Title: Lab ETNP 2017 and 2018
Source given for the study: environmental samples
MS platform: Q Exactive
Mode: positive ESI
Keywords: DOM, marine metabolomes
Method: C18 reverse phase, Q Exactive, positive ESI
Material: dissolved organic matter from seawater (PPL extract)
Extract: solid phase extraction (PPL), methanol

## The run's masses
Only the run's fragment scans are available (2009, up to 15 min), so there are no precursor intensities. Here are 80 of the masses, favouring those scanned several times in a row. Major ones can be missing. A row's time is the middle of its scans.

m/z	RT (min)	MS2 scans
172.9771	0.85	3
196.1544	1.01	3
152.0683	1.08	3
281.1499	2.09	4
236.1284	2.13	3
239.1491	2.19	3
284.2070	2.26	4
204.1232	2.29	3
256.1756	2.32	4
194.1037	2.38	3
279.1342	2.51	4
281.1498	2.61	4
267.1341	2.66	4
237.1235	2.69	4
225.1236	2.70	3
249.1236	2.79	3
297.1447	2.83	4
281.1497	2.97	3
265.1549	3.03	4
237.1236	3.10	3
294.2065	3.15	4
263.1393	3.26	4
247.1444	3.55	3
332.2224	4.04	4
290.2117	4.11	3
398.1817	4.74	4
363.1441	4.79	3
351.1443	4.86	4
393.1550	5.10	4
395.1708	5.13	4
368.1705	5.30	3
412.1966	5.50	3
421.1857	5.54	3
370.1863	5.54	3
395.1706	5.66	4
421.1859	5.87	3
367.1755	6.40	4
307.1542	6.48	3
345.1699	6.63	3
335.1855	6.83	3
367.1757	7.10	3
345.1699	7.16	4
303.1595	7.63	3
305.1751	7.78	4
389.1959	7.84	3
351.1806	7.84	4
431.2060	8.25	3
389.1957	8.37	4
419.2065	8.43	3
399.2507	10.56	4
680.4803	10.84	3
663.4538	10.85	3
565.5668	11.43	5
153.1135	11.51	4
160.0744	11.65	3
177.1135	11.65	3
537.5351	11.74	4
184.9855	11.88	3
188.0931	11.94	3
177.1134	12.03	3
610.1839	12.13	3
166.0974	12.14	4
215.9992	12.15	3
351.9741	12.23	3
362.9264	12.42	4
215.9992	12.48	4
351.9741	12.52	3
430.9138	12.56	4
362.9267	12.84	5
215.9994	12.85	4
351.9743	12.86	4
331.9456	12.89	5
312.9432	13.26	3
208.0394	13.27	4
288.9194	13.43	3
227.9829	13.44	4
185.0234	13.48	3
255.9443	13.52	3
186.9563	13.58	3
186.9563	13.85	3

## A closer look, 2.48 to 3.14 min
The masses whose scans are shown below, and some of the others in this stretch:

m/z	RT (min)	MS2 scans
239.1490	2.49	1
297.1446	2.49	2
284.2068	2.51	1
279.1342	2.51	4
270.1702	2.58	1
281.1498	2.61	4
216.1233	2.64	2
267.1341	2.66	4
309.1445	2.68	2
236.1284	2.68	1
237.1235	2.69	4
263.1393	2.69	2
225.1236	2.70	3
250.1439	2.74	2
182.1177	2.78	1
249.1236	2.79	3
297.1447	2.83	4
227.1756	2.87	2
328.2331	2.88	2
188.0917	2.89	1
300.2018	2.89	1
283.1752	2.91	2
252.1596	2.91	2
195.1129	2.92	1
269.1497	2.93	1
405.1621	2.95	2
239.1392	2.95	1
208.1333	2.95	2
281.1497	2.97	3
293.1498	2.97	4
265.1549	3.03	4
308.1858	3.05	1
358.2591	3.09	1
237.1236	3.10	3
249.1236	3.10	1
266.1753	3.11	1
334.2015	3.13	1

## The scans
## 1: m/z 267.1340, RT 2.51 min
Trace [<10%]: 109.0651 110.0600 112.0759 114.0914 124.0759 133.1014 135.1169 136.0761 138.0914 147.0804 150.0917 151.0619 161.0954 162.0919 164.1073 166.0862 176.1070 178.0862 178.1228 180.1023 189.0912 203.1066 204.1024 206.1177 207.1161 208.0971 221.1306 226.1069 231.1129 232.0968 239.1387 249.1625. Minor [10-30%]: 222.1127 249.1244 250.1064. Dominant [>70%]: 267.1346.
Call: Ion formula C13H19N2O4+; adduct and structure open.
Peak assignments: 267.1346: C13H19N2O4+ (precursor); 249.1244: C13H17N2O3+; 239.1387: C12H19N2O3+; 232.0968: C13H14NO3+; 231.1129: C13H15N2O2+; 226.1069: C11H16NO4+; 222.1127: C12H16NO3+; 208.0971: C11H14NO3+; 206.1177: C12H16NO2+; 204.1024: C12H14NO2+; 189.0912: C12H13O2+; 180.1023: C10H14NO2+; 178.1228: C11H16NO+; 178.0862: C10H12NO2+; 176.1070: C11H14NO+; 166.0862: C9H12NO2+; 164.1073: C10H14NO+; 162.0919: C10H12NO+; 161.0954: C11H13O+; 151.0619: C8H9NO2+•; 150.0917: C9H12NO+; 147.0804: C10H11O+; 138.0914: C8H12NO+; 136.0761: C8H10NO+; 135.1169: C10H15+; 133.1014: C10H13+; 124.0759: C7H10NO+; 114.0914: C6H12NO+; 112.0759: C6H10NO+; 110.0600: C6H8NO+; 109.0651: C7H9O+

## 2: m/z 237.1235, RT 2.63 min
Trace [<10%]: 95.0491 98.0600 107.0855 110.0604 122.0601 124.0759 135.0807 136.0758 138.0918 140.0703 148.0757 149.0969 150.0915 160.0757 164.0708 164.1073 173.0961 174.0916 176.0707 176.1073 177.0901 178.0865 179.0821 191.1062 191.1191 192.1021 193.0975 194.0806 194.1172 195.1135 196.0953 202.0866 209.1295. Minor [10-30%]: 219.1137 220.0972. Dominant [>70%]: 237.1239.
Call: Ion formula C12H17N2O3+; adduct and structure open.
Peak assignments: 237.1239: C12H17N2O3+ (precursor); 220.0972: C12H14NO3+; 219.1137: C12H15N2O2+; 209.1295: C11H17N2O2+; 202.0866: C12H12NO2+; 195.1135: C10H15N2O2+; 194.1172: C11H16NO2+; 194.0806: C10H12NO3+; 193.0975: C10H13N2O2+; 192.1021: C11H14NO2+; 179.0821: C9H11N2O2+; 178.0865: C10H12NO2+; 176.1073: C11H14NO+; 176.0707: C10H10NO2+; 174.0916: C11H12NO+; 164.1073: C10H14NO+; 164.0708: C9H10NO2+; 160.0757: C10H10NO+; 150.0915: C9H12NO+; 149.0969: C10H13O+; 148.0757: C9H10NO+; 140.0703: C7H10NO2+; 138.0918: C8H12NO+; 136.0758: C8H10NO+; 135.0807: C9H11O+; 124.0759: C7H10NO+; 122.0601: C7H8NO+; 110.0604: C6H8NO+; 107.0855: C8H11+; 98.0600: C5H8NO+; 95.0491: C6H7O+

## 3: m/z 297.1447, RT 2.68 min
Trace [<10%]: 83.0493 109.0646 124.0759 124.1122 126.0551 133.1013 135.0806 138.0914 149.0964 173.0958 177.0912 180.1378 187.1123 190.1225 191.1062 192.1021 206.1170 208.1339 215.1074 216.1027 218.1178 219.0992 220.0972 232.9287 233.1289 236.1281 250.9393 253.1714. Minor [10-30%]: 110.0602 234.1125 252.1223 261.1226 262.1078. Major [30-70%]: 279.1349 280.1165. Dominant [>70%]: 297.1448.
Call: Ion formula C14H21N2O5+; adduct and structure open.
Peak assignments: 297.1448: C14H21N2O5+ (precursor); 279.1349: C14H19N2O4+; 262.1078: C14H16NO4+; 261.1226: C14H17N2O3+; 252.1223: C13H18NO4+; 236.1281: C13H18NO3+; 234.1125: C13H16NO3+; 233.1289: C13H17N2O2+; 220.0972: C12H14NO3+; 218.1178: C13H16NO2+; 216.1027: C13H14NO2+; 208.1339: C12H18NO2+; 206.1170: C12H16NO2+; 192.1021: C11H14NO2+; 191.1062: C12H15O2+; 190.1225: C12H16NO+; 187.1123: C13H15O+; 180.1378: C11H18NO+; 177.0912: C11H13O2+; 173.0958: C12H13O+; 149.0964: C10H13O+; 138.0914: C8H12NO+; 135.0806: C9H11O+; 133.1013: C10H13+; 126.0551: C6H8NO2+; 124.1122: C8H14N+; 124.0759: C7H10NO+; 110.0602: C6H8NO+; 109.0646: C7H9O+; 83.0493: C5H7O+

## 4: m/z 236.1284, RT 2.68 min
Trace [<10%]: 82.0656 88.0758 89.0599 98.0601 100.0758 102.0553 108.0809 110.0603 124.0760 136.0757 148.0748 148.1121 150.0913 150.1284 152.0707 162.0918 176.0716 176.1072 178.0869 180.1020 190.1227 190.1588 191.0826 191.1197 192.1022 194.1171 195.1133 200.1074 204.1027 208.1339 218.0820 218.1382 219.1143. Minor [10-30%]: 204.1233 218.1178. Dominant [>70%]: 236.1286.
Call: C13H18NO3+; most likely C13H17NO3 as [M+H]+. No structure assigned.
Possible structures for C13H17NO3 [M+H]+ (probability): O=C1C=C2CC(O)C3CC2(O1)C1CCCCN31 (0.06); CC1=CC2(CCCCN3C(=O)CCC32)OC1=O (0.05); Alstoniaphylline A, CC(=O)C1=COCC2C1CC1C(=O)CC2N1C (0.04); Virosine B, O=C1C=C2CC3C(O)CC2(O1)C1CCCCN31 (0.04); other (0.81)
Peak assignments: 236.1286: C13H18NO3+ (precursor); 218.1178: C13H16NO2+; 208.1339: C12H18NO2+; 204.1027: C12H14NO2+; 200.1074: C13H14NO+; 194.1171: C11H16NO2+; 192.1022: C11H14NO2+; 190.1227: C12H16NO+; 180.1020: C10H14NO2+; 178.0869: C10H12NO2+; 176.1072: C11H14NO+; 176.0716: C10H10NO2+; 162.0918: C10H12NO+; 152.0707: C8H10NO2+; 150.1284: C10H16N+; 150.0913: C9H12NO+; 148.1121: C10H14N+; 136.0757: C8H10NO+; 124.0760: C7H10NO+; 110.0603: C6H8NO+; 108.0809: C7H10N+; 102.0553: C4H8NO2+; 100.0758: C5H10NO+; 98.0601: C5H8NO+; 88.0758: C4H10NO+; 82.0656: C5H8N+

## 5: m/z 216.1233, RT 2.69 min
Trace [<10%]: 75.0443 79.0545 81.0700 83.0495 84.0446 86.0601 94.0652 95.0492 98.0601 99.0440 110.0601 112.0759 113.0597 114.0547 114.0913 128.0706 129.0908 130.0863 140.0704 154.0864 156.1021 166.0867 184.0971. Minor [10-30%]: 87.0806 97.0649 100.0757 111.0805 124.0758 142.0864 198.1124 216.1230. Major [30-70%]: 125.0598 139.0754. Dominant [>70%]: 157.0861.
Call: Ion formula C10H18NO4+; adduct and structure open.
Peak assignments: 216.1230: C10H18NO4+ (precursor); 198.1124: C10H16NO3+; 184.0971: C9H14NO3+; 166.0867: C9H12NO2+; 157.0861: C8H13O3+; 142.0864: C7H12NO2+; 139.0754: C8H11O2+; 129.0908: C7H13O2+; 125.0598: C7H9O2+; 124.0758: C7H10NO+; 112.0759: C6H10NO+; 111.0805: C7H11O+; 100.0757: C5H10NO+; 98.0601: C5H8NO+; 97.0649: C6H9O+; 87.0806: C5H11O+; 86.0601: C4H8NO+; 83.0495: C5H7O+; 79.0545: C6H7+

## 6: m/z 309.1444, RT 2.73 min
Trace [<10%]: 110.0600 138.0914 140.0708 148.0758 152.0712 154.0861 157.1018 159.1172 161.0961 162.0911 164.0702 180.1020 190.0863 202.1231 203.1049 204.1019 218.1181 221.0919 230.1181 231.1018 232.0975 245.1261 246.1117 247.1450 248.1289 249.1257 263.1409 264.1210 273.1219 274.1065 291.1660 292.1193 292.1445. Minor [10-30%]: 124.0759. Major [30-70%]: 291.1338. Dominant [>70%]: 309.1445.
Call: Ion formula C15H21N2O5+; adduct and structure open.
Peak assignments: 309.1445: C15H21N2O5+ (precursor); 291.1338: C15H19N2O4+; 248.1289: C14H18NO3+; 247.1450: C14H19N2O2+; 246.1117: C14H16NO3+; 232.0975: C13H14NO3+; 231.1018: C14H15O3+; 230.1181: C14H16NO2+; 221.0919: C11H13N2O3+; 218.1181: C13H16NO2+; 204.1019: C12H14NO2+; 202.1231: C13H16NO+; 190.0863: C11H12NO2+; 180.1020: C10H14NO2+; 164.0702: C9H10NO2+; 162.0911: C10H12NO+; 161.0961: C11H13O+; 159.1172: C12H15+; 157.1018: C12H13+; 154.0861: C8H12NO2+; 152.0712: C8H10NO2+; 148.0758: C9H10NO+; 140.0708: C7H10NO2+; 138.0914: C8H12NO+; 124.0759: C7H10NO+; 110.0600: C6H8NO+

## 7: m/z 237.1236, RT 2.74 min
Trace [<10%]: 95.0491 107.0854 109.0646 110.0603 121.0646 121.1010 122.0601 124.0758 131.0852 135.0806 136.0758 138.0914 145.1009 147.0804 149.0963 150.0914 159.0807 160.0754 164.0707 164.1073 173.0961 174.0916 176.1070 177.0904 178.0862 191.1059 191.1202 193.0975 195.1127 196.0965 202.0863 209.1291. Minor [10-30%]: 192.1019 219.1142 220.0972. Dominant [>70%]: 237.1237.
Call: Ion formula C12H17N2O3+; adduct and structure open.
Peak assignments: 237.1237: C12H17N2O3+ (precursor); 220.0972: C12H14NO3+; 209.1291: C11H17N2O2+; 202.0863: C12H12NO2+; 196.0965: C10H14NO3+; 195.1127: C10H15N2O2+; 193.0975: C10H13N2O2+; 192.1019: C11H14NO2+; 178.0862: C10H12NO2+; 177.0904: C11H13O2+; 176.1070: C11H14NO+; 174.0916: C11H12NO+; 164.1073: C10H14NO+; 164.0707: C9H10NO2+; 160.0754: C10H10NO+; 159.0807: C11H11O+; 150.0914: C9H12NO+; 149.0963: C10H13O+; 147.0804: C10H11O+; 145.1009: C11H13+; 138.0914: C8H12NO+; 136.0758: C8H10NO+; 135.0806: C9H11O+; 131.0852: C10H11+; 124.0758: C7H10NO+; 122.0601: C7H8NO+; 121.1010: C9H13+; 121.0646: C8H9O+; 110.0603: C6H8NO+; 109.0646: C7H9O+; 107.0854: C8H11+; 95.0491: C6H7O+

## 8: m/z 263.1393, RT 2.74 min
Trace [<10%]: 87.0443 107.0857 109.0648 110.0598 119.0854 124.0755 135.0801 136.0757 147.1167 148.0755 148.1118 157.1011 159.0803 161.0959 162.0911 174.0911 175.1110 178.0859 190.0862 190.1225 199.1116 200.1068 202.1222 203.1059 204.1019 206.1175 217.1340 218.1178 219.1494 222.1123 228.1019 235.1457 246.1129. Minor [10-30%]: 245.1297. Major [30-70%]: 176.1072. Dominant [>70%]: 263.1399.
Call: Ion formula C14H19N2O3+; adduct and structure open.
Peak assignments: 263.1399: C14H19N2O3+ (precursor); 246.1129: C14H16NO3+; 228.1019: C14H14NO2+; 219.1494: C13H19N2O+; 218.1178: C13H16NO2+; 217.1340: C13H17N2O+; 204.1019: C12H14NO2+; 202.1222: C13H16NO+; 200.1068: C13H14NO+; 176.1072: C11H14NO+; 175.1110: C12H15O+; 148.1118: C10H14N+; 136.0757: C8H10NO+; 124.0755: C7H10NO+; 87.0443: C4H7O2+

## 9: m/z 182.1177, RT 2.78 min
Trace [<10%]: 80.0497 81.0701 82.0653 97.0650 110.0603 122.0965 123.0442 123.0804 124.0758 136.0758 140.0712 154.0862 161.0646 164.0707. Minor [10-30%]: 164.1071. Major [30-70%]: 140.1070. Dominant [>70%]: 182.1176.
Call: C10H16NO2+; most likely C10H15NO2 as [M+H]+. No structure assigned.
Peak assignments: 182.1176: C10H16NO2+ (precursor); 164.1071: C10H14NO+; 140.1070: C8H14NO+; 124.0758: C7H10NO+; 123.0804: C8H11O+; 122.0965: C8H12N+; 82.0653: C5H8N+; 80.0497: C5H6N+

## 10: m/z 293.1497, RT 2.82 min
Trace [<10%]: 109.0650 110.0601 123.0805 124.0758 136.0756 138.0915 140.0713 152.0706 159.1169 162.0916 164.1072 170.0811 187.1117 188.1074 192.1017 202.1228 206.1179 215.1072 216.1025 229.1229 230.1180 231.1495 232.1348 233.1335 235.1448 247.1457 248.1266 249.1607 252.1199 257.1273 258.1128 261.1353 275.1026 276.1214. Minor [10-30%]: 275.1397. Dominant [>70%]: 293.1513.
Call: Ion formula C15H21N2O4+; adduct and structure open.
Possible structures for C15H20N2O4 [M+H]+ (probability): Bripiodionen, CC(C)C1OC(=C2C(=O)C(CC(N)=O)N=C2O)C=CC1C (0.08); Epiderstatin, CC1CC(C)C(O)=NC1=CC(=O)CC1CC(=O)N=C(O)C1 (0.04); other (0.88)
Peak assignments: 293.1513: C15H21N2O4+ (precursor); 275.1397: C15H19N2O3+; 258.1128: C15H16NO3+; 249.1607: C14H21N2O2+; 235.1448: C13H19N2O2+; 231.1495: C14H19N2O+; 230.1180: C14H16NO2+; 216.1025: C13H14NO2+; 215.1072: C14H15O2+; 206.1179: C12H16NO2+; 202.1228: C13H16NO+; 192.1017: C11H14NO2+; 188.1074: C12H14NO+; 187.1117: C13H15O+; 170.0811: C8H12NO3+; 164.1072: C10H14NO+; 162.0916: C10H12NO+; 159.1169: C12H15+; 152.0706: C8H10NO2+; 140.0713: C7H10NO2+; 138.0915: C8H12NO+; 136.0756: C8H10NO+; 124.0758: C7H10NO+; 123.0805: C8H11O+; 110.0601: C6H8NO+; 109.0650: C7H9O+

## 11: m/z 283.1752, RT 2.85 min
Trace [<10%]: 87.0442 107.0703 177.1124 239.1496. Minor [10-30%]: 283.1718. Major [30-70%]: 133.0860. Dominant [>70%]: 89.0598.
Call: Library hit: Hexaethylene glycol; C12H26O7; [M+H]+; C(COCCO)OCCOCCOCCOCCO. No standard was run, so an isomer is possible.
Peak assignments: 239.1496: C10H23O6+; 177.1124: C8H17O4+ (*CCOCCOCCOCCO); 133.0860: C6H13O3+ (*CCOCCOCCO); 89.0598: C4H9O2+ (*CCOCCO); 87.0442: C4H7O2+

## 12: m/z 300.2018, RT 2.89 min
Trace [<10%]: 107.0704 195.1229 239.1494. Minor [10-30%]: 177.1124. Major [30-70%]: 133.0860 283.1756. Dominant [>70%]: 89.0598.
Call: Elutes with scan 11, and together they fit one molecule, C12H26O7, as [M+H]+ there and [M+NH4]+ here. Best structure, with high confidence: Hexaethylene glycol, OCCOCCOCCOCCOCCOCCO (C12H26O7, [M+NH4]+).
Possible structures for C12H26O7 [M+NH4]+ (probability): Hexaethylene glycol, OCCOCCOCCOCCOCCOCCO (0.95); other (0.05)
Peak assignments: 283.1756: C12H27O7+; 133.0860: C6H13O3+ (*CCOCCOCCO); 89.0598: C4H9O2+ (*CCOCCO)

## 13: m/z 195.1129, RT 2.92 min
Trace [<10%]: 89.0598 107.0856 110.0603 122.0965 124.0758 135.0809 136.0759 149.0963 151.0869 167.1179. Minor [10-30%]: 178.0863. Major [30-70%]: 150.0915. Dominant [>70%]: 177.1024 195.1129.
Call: Ion formula C10H15N2O2+; adduct and structure open.
Peak assignments: 195.1129: C10H15N2O2+ (precursor); 178.0863: C10H12NO2+; 177.1024: C10H13N2O+; 167.1179: C9H15N2O+; 150.0915: C9H12NO+; 136.0759: C8H10NO+

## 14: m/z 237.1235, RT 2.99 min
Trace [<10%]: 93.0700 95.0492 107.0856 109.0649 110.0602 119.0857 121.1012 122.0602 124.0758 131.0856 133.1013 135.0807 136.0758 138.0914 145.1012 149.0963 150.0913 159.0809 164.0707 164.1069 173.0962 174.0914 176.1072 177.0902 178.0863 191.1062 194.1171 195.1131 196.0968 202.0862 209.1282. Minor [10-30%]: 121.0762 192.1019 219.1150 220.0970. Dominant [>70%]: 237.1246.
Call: Ion formula C12H17N2O3+; adduct and structure open.
Peak assignments: 237.1246: C12H17N2O3+ (precursor); 220.0970: C12H14NO3+; 209.1282: C11H17N2O2+; 202.0862: C12H12NO2+; 196.0968: C10H14NO3+; 195.1131: C10H15N2O2+; 194.1171: C11H16NO2+; 192.1019: C11H14NO2+; 178.0863: C10H12NO2+; 177.0902: C11H13O2+; 176.1072: C11H14NO+; 174.0914: C11H12NO+; 164.1069: C10H14NO+; 164.0707: C9H10NO2+; 159.0809: C11H11O+; 150.0913: C9H12NO+; 149.0963: C10H13O+; 145.1012: C11H13+; 138.0914: C8H12NO+; 136.0758: C8H10NO+; 135.0807: C9H11O+; 133.1013: C10H13+; 131.0856: C10H11+; 124.0758: C7H10NO+; 122.0602: C7H8NO+; 121.1012: C9H13+; 121.0762: C7H9N2+; 119.0857: C9H11+; 110.0602: C6H8NO+; 109.0649: C7H9O+; 107.0856: C8H11+; 95.0492: C6H7O+; 93.0700: C7H9+

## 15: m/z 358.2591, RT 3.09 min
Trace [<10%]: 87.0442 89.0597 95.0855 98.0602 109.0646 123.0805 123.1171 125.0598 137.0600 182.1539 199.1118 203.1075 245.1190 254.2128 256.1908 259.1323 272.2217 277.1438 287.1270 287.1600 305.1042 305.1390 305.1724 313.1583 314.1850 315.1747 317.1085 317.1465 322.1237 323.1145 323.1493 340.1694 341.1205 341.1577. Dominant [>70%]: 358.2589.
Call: Ion formula probably C19H36NO5+.

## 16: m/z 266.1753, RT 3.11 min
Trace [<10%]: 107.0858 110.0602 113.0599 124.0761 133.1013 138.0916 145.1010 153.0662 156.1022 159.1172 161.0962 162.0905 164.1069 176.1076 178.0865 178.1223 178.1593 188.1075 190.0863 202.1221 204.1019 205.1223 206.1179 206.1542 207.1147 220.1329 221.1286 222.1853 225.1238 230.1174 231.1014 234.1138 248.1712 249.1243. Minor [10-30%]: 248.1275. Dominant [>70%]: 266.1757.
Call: C15H24NO3+; most likely C15H23NO3 as [M+H]+. No structure assigned.

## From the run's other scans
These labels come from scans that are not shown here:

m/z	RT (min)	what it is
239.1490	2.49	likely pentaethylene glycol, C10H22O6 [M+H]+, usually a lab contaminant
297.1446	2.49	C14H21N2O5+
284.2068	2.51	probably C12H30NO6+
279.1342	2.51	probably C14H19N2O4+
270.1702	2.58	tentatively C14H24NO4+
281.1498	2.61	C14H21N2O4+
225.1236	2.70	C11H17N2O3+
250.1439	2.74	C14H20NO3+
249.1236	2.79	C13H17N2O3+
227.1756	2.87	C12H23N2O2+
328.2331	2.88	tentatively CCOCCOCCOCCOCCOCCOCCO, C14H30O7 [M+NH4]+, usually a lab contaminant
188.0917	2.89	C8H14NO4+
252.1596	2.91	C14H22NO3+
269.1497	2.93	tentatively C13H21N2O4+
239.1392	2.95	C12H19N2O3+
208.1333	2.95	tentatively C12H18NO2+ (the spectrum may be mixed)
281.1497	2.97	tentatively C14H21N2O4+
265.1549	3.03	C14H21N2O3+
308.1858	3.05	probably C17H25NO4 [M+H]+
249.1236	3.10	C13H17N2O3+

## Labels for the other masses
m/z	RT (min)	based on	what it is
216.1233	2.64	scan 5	C10H18NO4+
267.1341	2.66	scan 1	C13H19N2O4+
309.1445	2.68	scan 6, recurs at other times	C15H21N2O5+ (perhaps background, or a peak's tail)
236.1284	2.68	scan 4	probably C13H17NO3 [M+H]+
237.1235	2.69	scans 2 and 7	C12H17N2O3+
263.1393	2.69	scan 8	C14H19N2O3+
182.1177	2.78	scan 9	probably C10H15NO2 [M+H]+
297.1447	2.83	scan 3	C14H21N2O5+
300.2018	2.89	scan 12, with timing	probably [M+NH4]+ of the molecule that gives 283.1752 (putatively Hexaethylene glycol), usually a lab contaminant
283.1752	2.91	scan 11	putatively Hexaethylene glycol, C12H26O7 [M+H]+, usually a lab contaminant
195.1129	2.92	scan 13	C10H15N2O2+
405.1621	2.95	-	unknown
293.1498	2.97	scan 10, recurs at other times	C15H21N2O4+ (perhaps background, or a peak's tail)
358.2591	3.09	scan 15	tentatively C19H36NO5+
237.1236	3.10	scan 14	C12H17N2O3+
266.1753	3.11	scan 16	probably C15H23NO3 [M+H]+
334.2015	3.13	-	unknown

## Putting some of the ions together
- At 2.91 min, 2 masses probably come from one molecule, putatively Hexaethylene glycol (C12H26O7), usually a lab contaminant: 283.1752 [M+H]+ and 300.2018 [M+NH4]+.